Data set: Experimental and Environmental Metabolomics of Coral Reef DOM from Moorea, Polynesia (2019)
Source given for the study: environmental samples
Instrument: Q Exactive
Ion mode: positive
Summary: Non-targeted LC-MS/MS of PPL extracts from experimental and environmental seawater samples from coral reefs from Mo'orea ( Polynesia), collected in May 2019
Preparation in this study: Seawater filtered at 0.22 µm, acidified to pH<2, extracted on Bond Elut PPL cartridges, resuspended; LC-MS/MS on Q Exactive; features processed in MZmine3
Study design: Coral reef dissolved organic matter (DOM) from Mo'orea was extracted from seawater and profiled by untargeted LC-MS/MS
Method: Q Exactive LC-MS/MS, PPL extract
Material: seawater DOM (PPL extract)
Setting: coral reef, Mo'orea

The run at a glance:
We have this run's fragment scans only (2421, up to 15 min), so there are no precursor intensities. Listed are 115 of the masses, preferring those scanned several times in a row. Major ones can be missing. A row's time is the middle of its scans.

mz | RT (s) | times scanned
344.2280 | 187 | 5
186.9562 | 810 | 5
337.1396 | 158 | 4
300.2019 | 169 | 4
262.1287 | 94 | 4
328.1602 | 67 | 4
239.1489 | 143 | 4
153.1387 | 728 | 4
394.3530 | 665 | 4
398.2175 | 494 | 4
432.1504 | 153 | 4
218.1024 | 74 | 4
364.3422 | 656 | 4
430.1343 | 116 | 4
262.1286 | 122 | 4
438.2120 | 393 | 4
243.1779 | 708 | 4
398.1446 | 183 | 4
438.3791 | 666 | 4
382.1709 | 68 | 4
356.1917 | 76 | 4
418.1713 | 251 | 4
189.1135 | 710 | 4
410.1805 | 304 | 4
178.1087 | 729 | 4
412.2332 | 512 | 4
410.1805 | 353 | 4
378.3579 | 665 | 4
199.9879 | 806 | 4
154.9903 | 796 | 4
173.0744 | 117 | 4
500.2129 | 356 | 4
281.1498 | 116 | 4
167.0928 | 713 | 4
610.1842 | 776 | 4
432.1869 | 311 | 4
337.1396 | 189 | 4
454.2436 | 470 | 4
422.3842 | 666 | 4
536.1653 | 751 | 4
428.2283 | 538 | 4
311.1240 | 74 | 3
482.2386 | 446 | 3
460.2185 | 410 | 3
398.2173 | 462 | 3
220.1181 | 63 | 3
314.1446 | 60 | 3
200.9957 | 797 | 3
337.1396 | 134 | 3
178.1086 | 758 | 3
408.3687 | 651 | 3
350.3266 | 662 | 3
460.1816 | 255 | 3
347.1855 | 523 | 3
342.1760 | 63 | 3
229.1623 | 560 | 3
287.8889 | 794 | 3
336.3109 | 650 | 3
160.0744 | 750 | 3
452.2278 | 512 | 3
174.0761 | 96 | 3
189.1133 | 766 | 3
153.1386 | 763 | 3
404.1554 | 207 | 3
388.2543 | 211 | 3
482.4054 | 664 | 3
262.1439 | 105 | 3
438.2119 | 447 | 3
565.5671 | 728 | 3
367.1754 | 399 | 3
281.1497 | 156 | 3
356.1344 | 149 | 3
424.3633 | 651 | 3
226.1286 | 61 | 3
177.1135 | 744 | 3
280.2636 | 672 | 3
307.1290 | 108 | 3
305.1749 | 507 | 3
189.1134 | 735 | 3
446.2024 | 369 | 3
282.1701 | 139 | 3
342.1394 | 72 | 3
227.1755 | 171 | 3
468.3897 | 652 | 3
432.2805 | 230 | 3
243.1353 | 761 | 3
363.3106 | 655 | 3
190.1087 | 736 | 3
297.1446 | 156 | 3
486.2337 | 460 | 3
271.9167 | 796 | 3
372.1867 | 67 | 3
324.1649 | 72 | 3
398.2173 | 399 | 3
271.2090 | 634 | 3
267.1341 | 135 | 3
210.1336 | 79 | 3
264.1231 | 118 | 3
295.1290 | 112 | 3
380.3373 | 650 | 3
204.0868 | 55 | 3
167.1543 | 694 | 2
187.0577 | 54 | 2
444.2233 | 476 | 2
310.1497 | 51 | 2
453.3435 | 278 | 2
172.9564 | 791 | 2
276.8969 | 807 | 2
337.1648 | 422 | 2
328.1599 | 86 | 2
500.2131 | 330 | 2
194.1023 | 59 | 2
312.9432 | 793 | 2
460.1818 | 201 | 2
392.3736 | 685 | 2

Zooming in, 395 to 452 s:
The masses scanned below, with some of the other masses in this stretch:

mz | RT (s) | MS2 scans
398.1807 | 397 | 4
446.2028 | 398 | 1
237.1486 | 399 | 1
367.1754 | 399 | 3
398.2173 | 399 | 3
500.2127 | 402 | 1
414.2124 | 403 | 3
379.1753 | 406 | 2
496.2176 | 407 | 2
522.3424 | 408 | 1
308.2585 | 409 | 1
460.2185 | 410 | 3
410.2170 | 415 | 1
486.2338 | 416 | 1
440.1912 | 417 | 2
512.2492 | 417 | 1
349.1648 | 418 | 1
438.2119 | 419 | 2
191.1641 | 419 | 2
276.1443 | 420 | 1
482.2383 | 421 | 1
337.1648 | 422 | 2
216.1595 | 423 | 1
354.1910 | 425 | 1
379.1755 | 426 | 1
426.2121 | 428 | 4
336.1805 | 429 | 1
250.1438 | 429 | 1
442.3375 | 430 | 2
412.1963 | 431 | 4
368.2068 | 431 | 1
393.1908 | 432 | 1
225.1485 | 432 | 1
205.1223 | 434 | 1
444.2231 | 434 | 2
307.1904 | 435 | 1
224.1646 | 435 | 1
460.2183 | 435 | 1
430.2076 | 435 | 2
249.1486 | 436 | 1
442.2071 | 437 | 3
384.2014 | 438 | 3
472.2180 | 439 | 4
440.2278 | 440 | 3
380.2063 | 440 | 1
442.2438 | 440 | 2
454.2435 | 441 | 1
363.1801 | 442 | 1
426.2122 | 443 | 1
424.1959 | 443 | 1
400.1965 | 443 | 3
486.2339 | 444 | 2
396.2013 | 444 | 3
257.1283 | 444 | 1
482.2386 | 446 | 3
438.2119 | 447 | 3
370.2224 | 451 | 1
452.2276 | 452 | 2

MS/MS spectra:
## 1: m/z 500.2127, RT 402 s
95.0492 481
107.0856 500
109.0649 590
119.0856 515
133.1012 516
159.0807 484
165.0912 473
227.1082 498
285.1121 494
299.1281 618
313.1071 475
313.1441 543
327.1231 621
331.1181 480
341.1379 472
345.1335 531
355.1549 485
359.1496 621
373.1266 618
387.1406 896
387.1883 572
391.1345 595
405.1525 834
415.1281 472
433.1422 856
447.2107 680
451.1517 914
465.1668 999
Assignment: Best ion formula, uncertain: C23H34NO11+. Confidence 0.62.
Fragment ions: 95.0492 C6H7O+ | 107.0856 C8H11+ | 109.0649 C7H9O+ | 119.0856 C9H11+ | 133.1012 C10H13+ | 159.0807 C11H11O+ | 165.0912 C10H13O2+ | 341.1379 C20H21O5+ | 355.1549 C21H23O5+ | 359.1496 C20H23O6+ | 387.1883 C18H29NO8+• | 447.2107 C20H33NO10+•

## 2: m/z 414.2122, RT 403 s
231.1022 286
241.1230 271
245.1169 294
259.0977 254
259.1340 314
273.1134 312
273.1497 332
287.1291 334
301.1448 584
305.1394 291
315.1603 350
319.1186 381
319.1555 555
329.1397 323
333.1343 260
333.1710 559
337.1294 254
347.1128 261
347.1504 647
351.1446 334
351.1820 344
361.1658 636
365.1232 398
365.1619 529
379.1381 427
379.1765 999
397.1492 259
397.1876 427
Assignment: C20H32NO8+; most likely C20H28O8 as [M+NH4]+. No structure assigned.

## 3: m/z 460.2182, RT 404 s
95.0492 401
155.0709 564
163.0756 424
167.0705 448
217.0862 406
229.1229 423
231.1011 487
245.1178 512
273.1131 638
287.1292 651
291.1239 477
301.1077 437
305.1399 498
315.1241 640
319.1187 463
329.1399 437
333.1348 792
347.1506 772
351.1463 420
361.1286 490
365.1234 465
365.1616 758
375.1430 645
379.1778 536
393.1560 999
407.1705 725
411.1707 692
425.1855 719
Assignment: C21H34NO10+; most likely C21H30O10 as [M+NH4]+. No structure assigned.

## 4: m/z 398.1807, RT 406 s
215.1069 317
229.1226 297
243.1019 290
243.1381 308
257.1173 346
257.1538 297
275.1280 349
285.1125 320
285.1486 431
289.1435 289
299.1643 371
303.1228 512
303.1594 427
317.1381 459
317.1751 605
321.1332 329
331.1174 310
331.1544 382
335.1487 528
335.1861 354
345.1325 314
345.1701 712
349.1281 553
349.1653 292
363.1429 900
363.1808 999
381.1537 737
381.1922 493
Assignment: C19H28NO8+; most likely C19H24O8 as [M+NH4]+. No structure assigned. Confidence 0.97.
Fragment ions: 215.1069 C14H15O2+ loss of C5H13NO6 | 229.1226 C15H17O2+ loss of C4H11NO6 | 243.1381 C16H19O2+ loss of C3H9NO6 | 257.1173 C16H17O3+ | 257.1538 C17H21O2+ loss of C2H7NO6 | 275.1280 C16H19O4+ loss of C3H9NO4 | 285.1125 C17H17O4+ | 285.1486 C18H21O3+ | 289.1435 C17H21O4+ loss of C2H7NO4 | 303.1228 C17H19O5+ | 303.1594 C18H23O4+ loss of CH5NO4 | 317.1381 C18H21O5+ | 321.1332 C17H21O6+ loss of C2H7NO2 | 331.1174 C18H19O6+ | 335.1487 C18H23O6+ loss of CH5NO2 | 345.1325 C19H21O6+ loss of 2 H2O + NH3 | 349.1281 C18H21O7+ | 381.1537 C19H25O8+ loss of NH3

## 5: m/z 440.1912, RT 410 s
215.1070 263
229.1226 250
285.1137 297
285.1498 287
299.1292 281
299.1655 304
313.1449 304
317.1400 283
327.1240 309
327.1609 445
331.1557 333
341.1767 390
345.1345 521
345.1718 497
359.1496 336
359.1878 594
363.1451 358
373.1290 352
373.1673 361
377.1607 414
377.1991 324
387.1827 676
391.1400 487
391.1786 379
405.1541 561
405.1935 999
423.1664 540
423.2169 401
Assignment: C21H30NO9+; most likely C21H26O9 as [M+NH4]+. No structure assigned.

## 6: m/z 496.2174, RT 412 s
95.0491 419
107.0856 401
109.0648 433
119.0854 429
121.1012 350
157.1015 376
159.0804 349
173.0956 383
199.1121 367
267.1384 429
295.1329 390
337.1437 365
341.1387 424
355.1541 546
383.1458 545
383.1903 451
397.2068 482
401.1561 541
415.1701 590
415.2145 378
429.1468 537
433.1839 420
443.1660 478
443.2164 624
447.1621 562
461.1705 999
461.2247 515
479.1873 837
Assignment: Ion formula C24H34NO10+; adduct and structure open. Confidence 0.99.
Fragment ions: 95.0491 C6H7O+ | 107.0856 C8H11+ | 109.0648 C7H9O+ | 119.0854 C9H11+ | 121.1012 C9H13+ | 157.1015 C12H13+ | 159.0804 C11H11O+ | 173.0956 C12H13O+ | 199.1121 C14H15O+ | 267.1384 C18H19O2+ | 337.1437 C21H21O4+ | 355.1541 C21H23O5+ | 443.2164 C21H33NO9+•

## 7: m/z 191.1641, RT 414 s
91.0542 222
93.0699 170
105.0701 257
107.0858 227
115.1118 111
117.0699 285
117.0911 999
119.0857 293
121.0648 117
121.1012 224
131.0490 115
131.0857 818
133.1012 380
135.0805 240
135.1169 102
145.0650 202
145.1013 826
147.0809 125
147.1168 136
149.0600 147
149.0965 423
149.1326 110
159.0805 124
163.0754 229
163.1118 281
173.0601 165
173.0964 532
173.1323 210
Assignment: C10H23O3+; most likely C10H22O3 as [M+H]+. No structure assigned.

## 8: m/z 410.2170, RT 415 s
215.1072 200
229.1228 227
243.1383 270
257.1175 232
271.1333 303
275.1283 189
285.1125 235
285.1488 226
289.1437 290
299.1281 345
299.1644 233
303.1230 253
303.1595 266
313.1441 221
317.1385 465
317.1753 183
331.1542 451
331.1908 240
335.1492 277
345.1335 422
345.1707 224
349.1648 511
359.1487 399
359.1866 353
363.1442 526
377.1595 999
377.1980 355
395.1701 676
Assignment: C21H32NO7+; most likely C21H28O7 as [M+NH4]+. No structure assigned. A better scan would help confirm this. Confidence 0.91.
Fragment ions: 215.1072 C14H15O2+ loss of C7H17NO5 | 229.1228 C15H17O2+ loss of C6H15NO5 | 243.1383 C16H19O2+ loss of C5H13NO5 | 275.1283 C16H19O4+ loss of C5H13NO3 | 285.1488 C18H21O3+ | 289.1437 C17H21O4+ loss of C4H11NO3 | 299.1281 C18H19O4+ | 299.1644 C19H23O3+ | 303.1595 C18H23O4+ loss of C3H9NO3 | 313.1441 C19H21O4+ | 317.1385 C18H21O5+ | 317.1753 C19H25O4+ loss of C2H7NO3 | 331.1542 C19H23O5+ | 331.1908 C20H27O4+ loss of CH5NO3 | 335.1492 C18H23O6+ loss of C3H9NO | 345.1707 C20H25O5+ | 349.1648 C19H25O6+ loss of C2H7NO

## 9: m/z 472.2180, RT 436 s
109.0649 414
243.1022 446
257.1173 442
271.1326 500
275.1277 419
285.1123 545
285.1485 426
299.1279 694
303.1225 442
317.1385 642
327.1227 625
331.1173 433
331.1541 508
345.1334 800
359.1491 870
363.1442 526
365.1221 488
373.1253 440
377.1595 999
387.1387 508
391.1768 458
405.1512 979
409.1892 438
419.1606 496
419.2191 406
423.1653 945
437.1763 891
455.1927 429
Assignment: Ion formula C22H34NO10+; adduct and structure open. Confidence 0.99.
Fragment ions: 109.0649 C7H9O+ | 243.1022 C15H15O3+ | 257.1173 C16H17O3+ | 275.1277 C16H19O4+ loss of C6H15NO6 | 327.1227 C19H19O5+ | 331.1541 C19H23O5+ | 345.1334 C19H21O6+ | 359.1491 C20H23O6+ | 363.1442 C19H23O7+ | 377.1595 C20H25O7+ | 423.1653 C21H27O9+ | 455.1927 C22H31O10+ loss of NH3

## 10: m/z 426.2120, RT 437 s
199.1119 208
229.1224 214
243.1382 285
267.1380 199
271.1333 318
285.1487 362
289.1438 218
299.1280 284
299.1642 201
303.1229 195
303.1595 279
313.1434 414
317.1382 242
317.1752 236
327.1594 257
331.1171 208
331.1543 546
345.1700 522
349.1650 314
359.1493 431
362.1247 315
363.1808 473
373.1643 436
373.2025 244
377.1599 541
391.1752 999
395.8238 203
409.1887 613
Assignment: C21H32NO8+; most likely C21H28O8 as [M+NH4]+. No structure assigned. Confidence 0.97.
Fragment ions: 199.1119 C14H15O+ | 229.1224 C15H17O2+ loss of C6H15NO6 | 243.1382 C16H19O2+ loss of C5H13NO6 | 267.1380 C18H19O2+ | 285.1487 C18H21O3+ | 289.1438 C17H21O4+ loss of C4H11NO4 | 299.1280 C18H19O4+ | 299.1642 C19H23O3+ | 303.1595 C18H23O4+ loss of C3H9NO4 | 313.1434 C19H21O4+ | 317.1382 C18H21O5+ | 317.1752 C19H25O4+ loss of C2H7NO4 | 327.1594 C20H23O4+ | 331.1171 C18H19O6+ | 331.1543 C19H23O5+ | 345.1700 C20H25O5+ | 349.1650 C19H25O6+ loss of C2H7NO2 | 359.1493 C20H23O6+ | 363.1808 C20H27O6+ loss of CH5NO2 | 373.1643 C21H25O6+ loss of 2 H2O + NH3 | 377.1599 C20H25O7+ | 391.1752 C21H27O7+ loss of H2O + NH3

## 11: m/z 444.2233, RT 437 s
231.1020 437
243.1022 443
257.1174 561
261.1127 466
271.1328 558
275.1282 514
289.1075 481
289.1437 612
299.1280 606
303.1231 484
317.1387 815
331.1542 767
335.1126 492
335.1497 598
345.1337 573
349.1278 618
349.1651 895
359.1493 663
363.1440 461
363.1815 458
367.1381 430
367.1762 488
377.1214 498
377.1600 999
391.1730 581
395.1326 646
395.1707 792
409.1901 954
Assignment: C21H34NO9+; most likely C21H30O9 as [M+NH4]+. No structure assigned. Confidence 0.98.
Fragment ions: 231.1020 C14H15O3+ | 243.1022 C15H15O3+ | 299.1280 C18H19O4+ | 317.1387 C18H21O5+ | 331.1542 C19H23O5+ | 335.1497 C18H23O6+ | 345.1337 C19H21O6+ | 349.1278 C18H21O7+ | 349.1651 C19H25O6+ | 359.1493 C20H23O6+ | 363.1440 C19H23O7+ | 363.1815 C20H27O6+ | 367.1381 C18H23O8+ | 367.1762 C19H27O7+ loss of C2H7NO2 | 377.1600 C20H25O7+ | 395.1707 C20H27O8+

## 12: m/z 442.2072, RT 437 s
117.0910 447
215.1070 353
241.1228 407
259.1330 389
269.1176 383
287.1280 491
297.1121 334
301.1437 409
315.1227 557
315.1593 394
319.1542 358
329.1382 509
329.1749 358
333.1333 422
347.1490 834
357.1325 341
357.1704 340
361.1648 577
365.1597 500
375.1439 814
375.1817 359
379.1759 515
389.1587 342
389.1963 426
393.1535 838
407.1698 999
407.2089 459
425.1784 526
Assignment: C21H32NO9+; most likely C21H28O9 as [M+NH4]+. No structure assigned. Confidence 0.97.
Fragment ions: 117.0910 C6H13O2+ | 215.1070 C14H15O2+ | 241.1228 C16H17O2+ | 259.1330 C16H19O3+ loss of C5H13NO6 | 297.1121 C18H17O4+ | 301.1437 C18H21O4+ | 315.1227 C18H19O5+ | 315.1593 C19H23O4+ | 319.1542 C18H23O5+ loss of C3H9NO4 | 329.1382 C19H21O5+ | 329.1749 C20H25O4+ | 333.1333 C18H21O6+ | 347.1490 C19H23O6+ | 357.1325 C20H21O6+ | 361.1648 C20H25O6+ | 365.1597 C19H25O7+ loss of C2H7NO2 | 375.1439 C20H23O7+ | 379.1759 C20H27O7+ loss of CH5NO2 | 389.1587 C21H25O7+ loss of 2 H2O + NH3 | 393.1535 C20H25O8+ | 407.1698 C21H27O8+ loss of H2O + NH3

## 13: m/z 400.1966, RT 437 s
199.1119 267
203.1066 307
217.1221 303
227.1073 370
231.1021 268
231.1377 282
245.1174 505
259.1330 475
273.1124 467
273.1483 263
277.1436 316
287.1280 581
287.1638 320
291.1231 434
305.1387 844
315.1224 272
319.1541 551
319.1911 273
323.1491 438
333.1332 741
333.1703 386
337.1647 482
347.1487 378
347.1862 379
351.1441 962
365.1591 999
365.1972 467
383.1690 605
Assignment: C19H30NO8+; most likely C19H26O8 as [M+NH4]+. No structure assigned. Confidence 0.97.
Fragment ions: 199.1119 C14H15O+ | 203.1066 C13H15O2+ loss of C6H15NO6 | 217.1221 C14H17O2+ loss of C5H13NO6 | 231.1377 C15H19O2+ loss of C4H11NO6 | 259.1330 C16H19O3+ | 273.1124 C16H17O4+ | 273.1483 C17H21O3+ | 277.1436 C16H21O4+ loss of C3H9NO4 | 287.1280 C17H19O4+ | 287.1638 C18H23O3+ | 291.1231 C16H19O5+ | 305.1387 C17H21O5+ | 315.1224 C18H19O5+ | 319.1541 C18H23O5+ | 323.1491 C17H23O6+ loss of C2H7NO2 | 333.1332 C18H21O6+ | 337.1647 C18H25O6+ loss of CH5NO2 | 347.1487 C19H23O6+ loss of 2 H2O + NH3 | 351.1441 C18H23O7+ | 365.1591 C19H25O7+ loss of H2O + NH3

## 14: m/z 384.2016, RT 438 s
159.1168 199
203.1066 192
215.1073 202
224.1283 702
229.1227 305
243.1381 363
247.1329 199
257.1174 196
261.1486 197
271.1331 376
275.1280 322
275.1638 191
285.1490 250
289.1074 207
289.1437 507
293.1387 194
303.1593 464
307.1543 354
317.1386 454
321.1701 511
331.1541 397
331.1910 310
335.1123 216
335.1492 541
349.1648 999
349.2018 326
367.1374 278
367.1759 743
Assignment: Ion formula C19H30NO7+; adduct and structure open. Confidence 1.00.
Fragment ions: 159.1168 C12H15+ | 203.1066 C13H15O2+ loss of C6H15NO5 | 224.1283 C12H18NO3+ loss of C7H12O4 | 243.1381 C16H19O2+ | 247.1329 C15H19O3+ loss of C4H11NO4 | 257.1174 C16H17O3+ | 261.1486 C16H21O3+ loss of C3H9NO4 | 271.1331 C17H19O3+ | 275.1280 C16H19O4+ | 275.1638 C17H23O3+ loss of C2H7NO4 | 285.1490 C18H21O3+ | 289.1074 C16H17O5+ | 289.1437 C17H21O4+ | 293.1387 C16H21O5+ loss of C3H9NO2 | 303.1593 C18H23O4+ | 307.1543 C17H23O5+ loss of C2H7NO2 | 317.1386 C18H21O5+ | 321.1701 C18H25O5+ loss of CH5NO2 | 331.1541 C19H23O5+ loss of 2 H2O + NH3 | 335.1492 C18H23O6+ | 349.1648 C19H25O6+ loss of H2O + NH3 | 367.1759 C19H27O7+ loss of NH3

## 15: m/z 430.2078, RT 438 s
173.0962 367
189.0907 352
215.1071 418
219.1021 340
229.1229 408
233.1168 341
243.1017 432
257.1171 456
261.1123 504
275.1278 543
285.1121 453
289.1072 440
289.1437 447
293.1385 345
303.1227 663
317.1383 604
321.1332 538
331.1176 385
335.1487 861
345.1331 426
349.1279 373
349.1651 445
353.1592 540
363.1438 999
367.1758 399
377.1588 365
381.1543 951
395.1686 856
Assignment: C20H32NO9+; most likely C20H28O9 as [M+NH4]+. No structure assigned. Confidence 0.96.
Fragment ions: 173.0962 C12H13O+ | 189.0907 C12H13O2+ | 215.1071 C14H15O2+ | 219.1021 C13H15O3+ | 229.1229 C15H17O2+ | 233.1168 C14H17O3+ loss of C6H15NO6 | 285.1121 C17H17O4+ | 289.1437 C17H21O4+ | 293.1385 C16H21O5+ loss of C4H11NO4 | 303.1227 C17H19O5+ | 317.1383 C18H21O5+ | 321.1332 C17H21O6+ | 331.1176 C18H19O6+ | 335.1487 C18H23O6+ | 345.1331 C19H21O6+ | 349.1279 C18H21O7+ | 349.1651 C19H25O6+ | 353.1592 C18H25O7+ loss of C2H7NO2 | 363.1438 C19H23O7+ | 367.1758 C19H27O7+ loss of CH5NO2 | 377.1588 C20H25O7+ loss of 2 H2O + NH3 | 381.1543 C19H25O8+

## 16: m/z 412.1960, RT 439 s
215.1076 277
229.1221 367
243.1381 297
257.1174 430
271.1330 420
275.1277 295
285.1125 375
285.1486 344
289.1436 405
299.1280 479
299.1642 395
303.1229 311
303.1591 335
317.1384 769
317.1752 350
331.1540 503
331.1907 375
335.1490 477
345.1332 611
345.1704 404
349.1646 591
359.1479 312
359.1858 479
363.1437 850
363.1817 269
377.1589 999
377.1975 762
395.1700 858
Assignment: C20H30NO8+; most likely C20H26O8 as [M+NH4]+. No structure assigned. Confidence 0.98.
Fragment ions: 215.1076 C14H15O2+ loss of C6H15NO6 | 229.1221 C15H17O2+ loss of C5H13NO6 | 243.1381 C16H19O2+ loss of C4H11NO6 | 271.1330 C17H19O3+ | 275.1277 C16H19O4+ loss of C4H11NO4 | 285.1125 C17H17O4+ | 285.1486 C18H21O3+ | 289.1436 C17H21O4+ loss of C3H9NO4 | 299.1280 C18H19O4+ | 299.1642 C19H23O3+ | 303.1229 C17H19O5+ | 303.1591 C18H23O4+ loss of C2H7NO4 | 317.1384 C18H21O5+ | 317.1752 C19H25O4+ loss of CH5NO4 | 331.1540 C19H23O5+ | 335.1490 C18H23O6+ loss of C2H7NO2 | 345.1332 C19H21O6+ | 349.1646 C19H25O6+ loss of CH5NO2 | 363.1437 C19H23O7+ | 377.1589 C20H25O7+ loss of H2O + NH3 | 395.1700 C20H27O8+ loss of NH3

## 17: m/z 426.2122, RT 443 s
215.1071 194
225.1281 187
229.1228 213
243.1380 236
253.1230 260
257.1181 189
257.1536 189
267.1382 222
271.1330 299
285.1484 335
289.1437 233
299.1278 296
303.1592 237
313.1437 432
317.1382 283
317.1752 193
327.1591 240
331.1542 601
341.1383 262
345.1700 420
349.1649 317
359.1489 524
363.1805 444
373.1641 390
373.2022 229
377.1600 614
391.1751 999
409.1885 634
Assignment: C21H32NO8+; most likely C21H28O8 as [M+NH4]+. No structure assigned. Confidence 0.96.
Fragment ions: 215.1071 C14H15O2+ | 225.1281 C16H17O+ | 229.1228 C15H17O2+ loss of C6H15NO6 | 243.1380 C16H19O2+ loss of C5H13NO6 | 257.1536 C17H21O2+ loss of C4H11NO6 | 267.1382 C18H19O2+ | 285.1484 C18H21O3+ | 289.1437 C17H21O4+ loss of C4H11NO4 | 299.1278 C18H19O4+ | 303.1592 C18H23O4+ loss of C3H9NO4 | 313.1437 C19H21O4+ | 317.1382 C18H21O5+ | 317.1752 C19H25O4+ loss of C2H7NO4 | 327.1591 C20H23O4+ | 331.1542 C19H23O5+ | 341.1383 C20H21O5+ | 345.1700 C20H25O5+ | 349.1649 C19H25O6+ loss of C2H7NO2 | 359.1489 C20H23O6+ | 363.1805 C20H27O6+ loss of CH5NO2 | 373.1641 C21H25O6+ loss of 2 H2O + NH3 | 377.1600 C20H25O7+ | 391.1751 C21H27O7+ loss of H2O + NH3

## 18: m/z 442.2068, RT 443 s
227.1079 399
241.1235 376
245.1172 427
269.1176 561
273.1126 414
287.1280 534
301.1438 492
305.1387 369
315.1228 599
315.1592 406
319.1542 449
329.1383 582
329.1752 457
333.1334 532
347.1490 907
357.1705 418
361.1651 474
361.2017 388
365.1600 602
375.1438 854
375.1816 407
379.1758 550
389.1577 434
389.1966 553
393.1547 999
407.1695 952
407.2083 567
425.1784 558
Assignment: C21H32NO9+; most likely C21H28O9 as [M+NH4]+. No structure assigned. Confidence 0.96.
Fragment ions: 245.1172 C15H17O3+ loss of C6H15NO6 | 301.1438 C18H21O4+ | 305.1387 C17H21O5+ loss of C4H11NO4 | 315.1228 C18H19O5+ | 315.1592 C19H23O4+ | 319.1542 C18H23O5+ loss of C3H9NO4 | 329.1383 C19H21O5+ | 329.1752 C20H25O4+ | 333.1334 C18H21O6+ | 347.1490 C19H23O6+ | 361.1651 C20H25O6+ | 365.1600 C19H25O7+ loss of C2H7NO2 | 375.1438 C20H23O7+ | 379.1758 C20H27O7+ loss of CH5NO2 | 393.1547 C20H25O8+ | 407.1695 C21H27O8+ loss of H2O + NH3

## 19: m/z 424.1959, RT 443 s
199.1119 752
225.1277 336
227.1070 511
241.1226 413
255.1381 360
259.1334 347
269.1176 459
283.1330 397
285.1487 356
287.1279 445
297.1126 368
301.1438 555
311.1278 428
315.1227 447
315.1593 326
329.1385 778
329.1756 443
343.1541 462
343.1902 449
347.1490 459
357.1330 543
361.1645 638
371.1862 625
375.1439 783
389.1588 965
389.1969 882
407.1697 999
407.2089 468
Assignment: C21H30NO8+; most likely C21H26O8 as [M+NH4]+. No structure assigned. Confidence 0.96.
Fragment ions: 199.1119 C14H15O+ | 225.1277 C16H17O+ loss of C5H13NO7 | 227.1070 C15H15O2+ loss of C6H15NO6 | 241.1226 C16H17O2+ loss of C5H13NO6 | 255.1381 C17H19O2+ loss of C4H11NO6 | 259.1334 C16H19O3+ loss of C5H11NO5 | 283.1330 C18H19O3+ | 285.1487 C18H21O3+ loss of C3H9NO5 | 287.1279 C17H19O4+ loss of C4H11NO4 | 297.1126 C18H17O4+ | 301.1438 C18H21O4+ loss of C3H9NO4 | 311.1278 C19H19O4+ | 315.1227 C18H19O5+ | 315.1593 C19H23O4+ loss of C2H7NO4 | 329.1385 C19H21O5+ | 329.1756 C20H25O4+ loss of CH5NO4 | 343.1541 C20H23O5+ | 347.1490 C19H23O6+ loss of C2H7NO2 | 357.1330 C20H21O6+ | 361.1645 C20H25O6+ loss of CH5NO2 | 375.1439 C20H23O7+ | 389.1588 C21H25O7+ loss of H2O + NH3 | 407.1697 C21H27O8+ loss of NH3

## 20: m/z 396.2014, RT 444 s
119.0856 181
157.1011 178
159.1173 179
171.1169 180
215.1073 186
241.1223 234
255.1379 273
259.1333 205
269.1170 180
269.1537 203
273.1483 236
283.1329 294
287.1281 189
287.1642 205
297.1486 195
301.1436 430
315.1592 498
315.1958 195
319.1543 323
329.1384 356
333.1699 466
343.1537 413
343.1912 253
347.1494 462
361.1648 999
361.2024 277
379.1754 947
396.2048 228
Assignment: C20H30NO7+; most likely C20H26O7 as [M+NH4]+. No structure assigned. Confidence 0.96.
Fragment ions: 119.0856 C9H11+ | 157.1011 C12H13+ | 159.1173 C12H15+ | 171.1169 C13H15+ | 215.1073 C14H15O2+ loss of C6H15NO5 | 255.1379 C17H19O2+ | 259.1333 C16H19O3+ loss of C4H11NO4 | 269.1170 C17H17O3+ | 269.1537 C18H21O2+ | 273.1483 C17H21O3+ loss of C3H9NO4 | 283.1329 C18H19O3+ | 287.1281 C17H19O4+ | 287.1642 C18H23O3+ loss of C2H7NO4 | 297.1486 C19H21O3+ | 301.1436 C18H21O4+ | 315.1592 C19H23O4+ | 319.1543 C18H23O5+ loss of C2H7NO2 | 329.1384 C19H21O5+ | 333.1699 C19H25O5+ loss of CH5NO2 | 343.1537 C20H23O5+ loss of 2 H2O + NH3 | 347.1494 C19H23O6+ | 361.1648 C20H25O6+ loss of H2O + NH3 | 379.1754 C20H27O7+ loss of NH3 | 396.2048 C20H30NO7+ (precursor)

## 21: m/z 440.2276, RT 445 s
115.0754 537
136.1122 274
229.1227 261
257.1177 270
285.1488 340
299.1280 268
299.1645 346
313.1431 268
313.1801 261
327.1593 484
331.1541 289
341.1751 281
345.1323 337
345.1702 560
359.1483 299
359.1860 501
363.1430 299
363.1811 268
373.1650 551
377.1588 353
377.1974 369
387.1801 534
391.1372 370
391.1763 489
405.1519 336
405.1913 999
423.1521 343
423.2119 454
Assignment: Ion formula C22H34NO8+; adduct and structure open. Confidence 1.00.
Fragment ions: 115.0754 C6H11O2+ | 229.1227 C15H17O2+ | 299.1645 C19H23O3+ | 313.1431 C19H21O4+ | 313.1801 C20H25O3+ | 327.1593 C20H23O4+ | 331.1541 C19H23O5+ | 341.1751 C21H25O4+ | 345.1702 C20H25O5+ | 359.1483 C20H23O6+ | 359.1860 C21H27O5+ | 363.1430 C19H23O7+ | 363.1811 C20H27O6+ loss of C2H7NO2 | 373.1650 C21H25O6+ | 377.1588 C20H25O7+ | 387.1801 C22H27O6+ loss of 2 H2O + NH3 | 391.1763 C21H27O7+ | 405.1913 C22H29O7+ loss of H2O + NH3

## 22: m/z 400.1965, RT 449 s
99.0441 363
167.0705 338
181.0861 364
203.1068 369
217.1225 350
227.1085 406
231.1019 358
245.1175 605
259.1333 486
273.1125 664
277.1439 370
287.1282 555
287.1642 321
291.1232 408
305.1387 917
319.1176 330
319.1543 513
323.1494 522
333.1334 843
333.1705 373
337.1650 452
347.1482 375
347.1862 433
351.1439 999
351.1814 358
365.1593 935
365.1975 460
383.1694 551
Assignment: C19H30NO8+; most likely C19H26O8 as [M+NH4]+. No structure assigned. Confidence 0.97.
Fragment ions: 99.0441 C5H7O2+ | 167.0705 C9H11O3+ | 181.0861 C10H13O3+ | 203.1068 C13H15O2+ loss of C6H15NO6 | 217.1225 C14H17O2+ loss of C5H13NO6 | 259.1333 C16H19O3+ | 273.1125 C16H17O4+ | 277.1439 C16H21O4+ loss of C3H9NO4 | 287.1282 C17H19O4+ | 287.1642 C18H23O3+ | 291.1232 C16H19O5+ | 305.1387 C17H21O5+ | 319.1176 C17H19O6+ | 319.1543 C18H23O5+ | 323.1494 C17H23O6+ loss of C2H7NO2 | 333.1334 C18H21O6+ | 337.1650 C18H25O6+ loss of CH5NO2 | 347.1482 C19H23O6+ loss of 2 H2O + NH3 | 351.1439 C18H23O7+ | 365.1593 C19H25O7+ loss of H2O + NH3 | 383.1694 C19H27O8+ loss of NH3

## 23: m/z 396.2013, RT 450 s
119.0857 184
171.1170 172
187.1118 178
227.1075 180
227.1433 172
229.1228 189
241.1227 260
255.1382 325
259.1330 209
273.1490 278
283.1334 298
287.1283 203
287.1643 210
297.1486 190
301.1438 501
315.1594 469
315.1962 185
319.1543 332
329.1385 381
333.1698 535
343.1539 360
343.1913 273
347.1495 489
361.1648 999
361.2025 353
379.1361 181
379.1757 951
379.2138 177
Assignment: C20H30NO7+; most likely C20H26O7 as [M+NH4]+. No structure assigned. Confidence 0.98.
Fragment ions: 119.0857 C9H11+ | 171.1170 C13H15+ | 187.1118 C13H15O+ | 227.1433 C16H19O+ loss of C4H11NO6 | 229.1228 C15H17O2+ loss of C5H13NO5 | 255.1382 C17H19O2+ | 259.1330 C16H19O3+ loss of C4H11NO4 | 273.1490 C17H21O3+ loss of C3H9NO4 | 283.1334 C18H19O3+ | 287.1283 C17H19O4+ | 287.1643 C18H23O3+ loss of C2H7NO4 | 297.1486 C19H21O3+ | 301.1438 C18H21O4+ | 315.1594 C19H23O4+ | 319.1543 C18H23O5+ loss of C2H7NO2 | 329.1385 C19H21O5+ | 333.1698 C19H25O5+ loss of CH5NO2 | 343.1539 C20H23O5+ loss of 2 H2O + NH3 | 347.1495 C19H23O6+ | 361.1648 C20H25O6+ loss of H2O + NH3 | 379.1757 C20H27O7+ loss of NH3

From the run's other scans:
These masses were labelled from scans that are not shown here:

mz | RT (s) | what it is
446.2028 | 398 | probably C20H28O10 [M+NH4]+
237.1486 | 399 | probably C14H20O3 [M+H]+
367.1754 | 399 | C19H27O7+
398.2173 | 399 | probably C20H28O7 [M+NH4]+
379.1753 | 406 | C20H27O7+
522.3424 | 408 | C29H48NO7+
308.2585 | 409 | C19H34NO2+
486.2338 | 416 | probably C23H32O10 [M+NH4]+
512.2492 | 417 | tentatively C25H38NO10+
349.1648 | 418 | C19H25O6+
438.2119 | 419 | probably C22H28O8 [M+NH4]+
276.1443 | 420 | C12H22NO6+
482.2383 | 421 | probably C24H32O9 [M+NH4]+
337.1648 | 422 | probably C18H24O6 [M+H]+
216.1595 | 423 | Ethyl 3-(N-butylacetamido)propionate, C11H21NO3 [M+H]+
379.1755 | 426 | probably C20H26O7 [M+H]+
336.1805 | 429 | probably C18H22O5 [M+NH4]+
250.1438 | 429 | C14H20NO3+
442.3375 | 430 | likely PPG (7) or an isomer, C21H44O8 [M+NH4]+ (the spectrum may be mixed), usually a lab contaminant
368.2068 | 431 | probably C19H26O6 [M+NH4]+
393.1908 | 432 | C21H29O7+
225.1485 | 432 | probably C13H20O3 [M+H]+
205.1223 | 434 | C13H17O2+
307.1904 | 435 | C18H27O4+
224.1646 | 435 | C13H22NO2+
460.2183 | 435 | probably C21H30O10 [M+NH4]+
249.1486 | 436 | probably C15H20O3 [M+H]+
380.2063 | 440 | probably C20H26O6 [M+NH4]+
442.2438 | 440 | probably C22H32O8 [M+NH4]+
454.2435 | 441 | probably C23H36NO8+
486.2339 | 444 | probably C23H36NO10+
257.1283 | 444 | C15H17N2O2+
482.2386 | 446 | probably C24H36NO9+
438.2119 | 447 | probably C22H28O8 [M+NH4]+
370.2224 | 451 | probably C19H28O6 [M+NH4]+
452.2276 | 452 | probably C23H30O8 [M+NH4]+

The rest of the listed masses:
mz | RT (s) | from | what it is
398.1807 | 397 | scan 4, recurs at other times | probably C19H24O8 [M+NH4]+ (perhaps background, or a peak's tail)
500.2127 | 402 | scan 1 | tentatively C23H34NO11+
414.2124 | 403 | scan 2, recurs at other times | probably C20H28O8 [M+NH4]+ (perhaps background, or a peak's tail)
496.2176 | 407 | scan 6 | C24H34NO10+
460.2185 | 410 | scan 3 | probably C21H30O10 [M+NH4]+
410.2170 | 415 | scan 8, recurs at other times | probably C21H28O7 [M+NH4]+ (perhaps background, or a peak's tail)
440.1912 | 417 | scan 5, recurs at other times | probably C21H26O9 [M+NH4]+ (perhaps background, or a peak's tail)
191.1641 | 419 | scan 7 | probably C10H22O3 [M+H]+
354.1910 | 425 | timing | probably [M+NH4]+ of the molecule that gives 337.1648 (C18H24O6)
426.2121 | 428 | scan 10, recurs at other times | probably C21H28O8 [M+NH4]+ (perhaps background, or a peak's tail)
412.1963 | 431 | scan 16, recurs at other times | probably C20H26O8 [M+NH4]+ (perhaps background, or a peak's tail)
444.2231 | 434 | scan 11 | probably C21H30O9 [M+NH4]+
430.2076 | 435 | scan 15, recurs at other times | probably C20H28O9 [M+NH4]+ (perhaps background, or a peak's tail)
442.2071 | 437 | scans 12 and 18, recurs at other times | probably C21H28O9 [M+NH4]+ (perhaps background, or a peak's tail)
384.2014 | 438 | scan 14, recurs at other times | C19H30NO7+ (perhaps background, or a peak's tail)
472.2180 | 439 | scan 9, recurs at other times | C22H34NO10+ (perhaps background, or a peak's tail)
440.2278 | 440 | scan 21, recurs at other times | C22H34NO8+ (perhaps background, or a peak's tail)
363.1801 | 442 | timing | probably [M+H]+ of the molecule that gives 380.2063 (C20H26O6)
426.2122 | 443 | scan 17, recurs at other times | probably C21H28O8 [M+NH4]+ (perhaps background, or a peak's tail)
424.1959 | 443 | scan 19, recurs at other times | probably C21H26O8 [M+NH4]+ (perhaps background, or a peak's tail)
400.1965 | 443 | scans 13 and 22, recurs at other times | probably C19H26O8 [M+NH4]+ (perhaps background, or a peak's tail)
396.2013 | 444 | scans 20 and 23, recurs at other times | probably C20H26O7 [M+NH4]+ (perhaps background, or a peak's tail)

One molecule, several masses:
- At 422 s, 2 masses probably come from one molecule, C18H24O6: 337.1648 [M+H]+ and 354.1910 [M+NH4]+.
- At 440 s, 2 masses probably come from one molecule, C20H26O6: 380.2063 [M+NH4]+ and 363.1801 [M+H]+.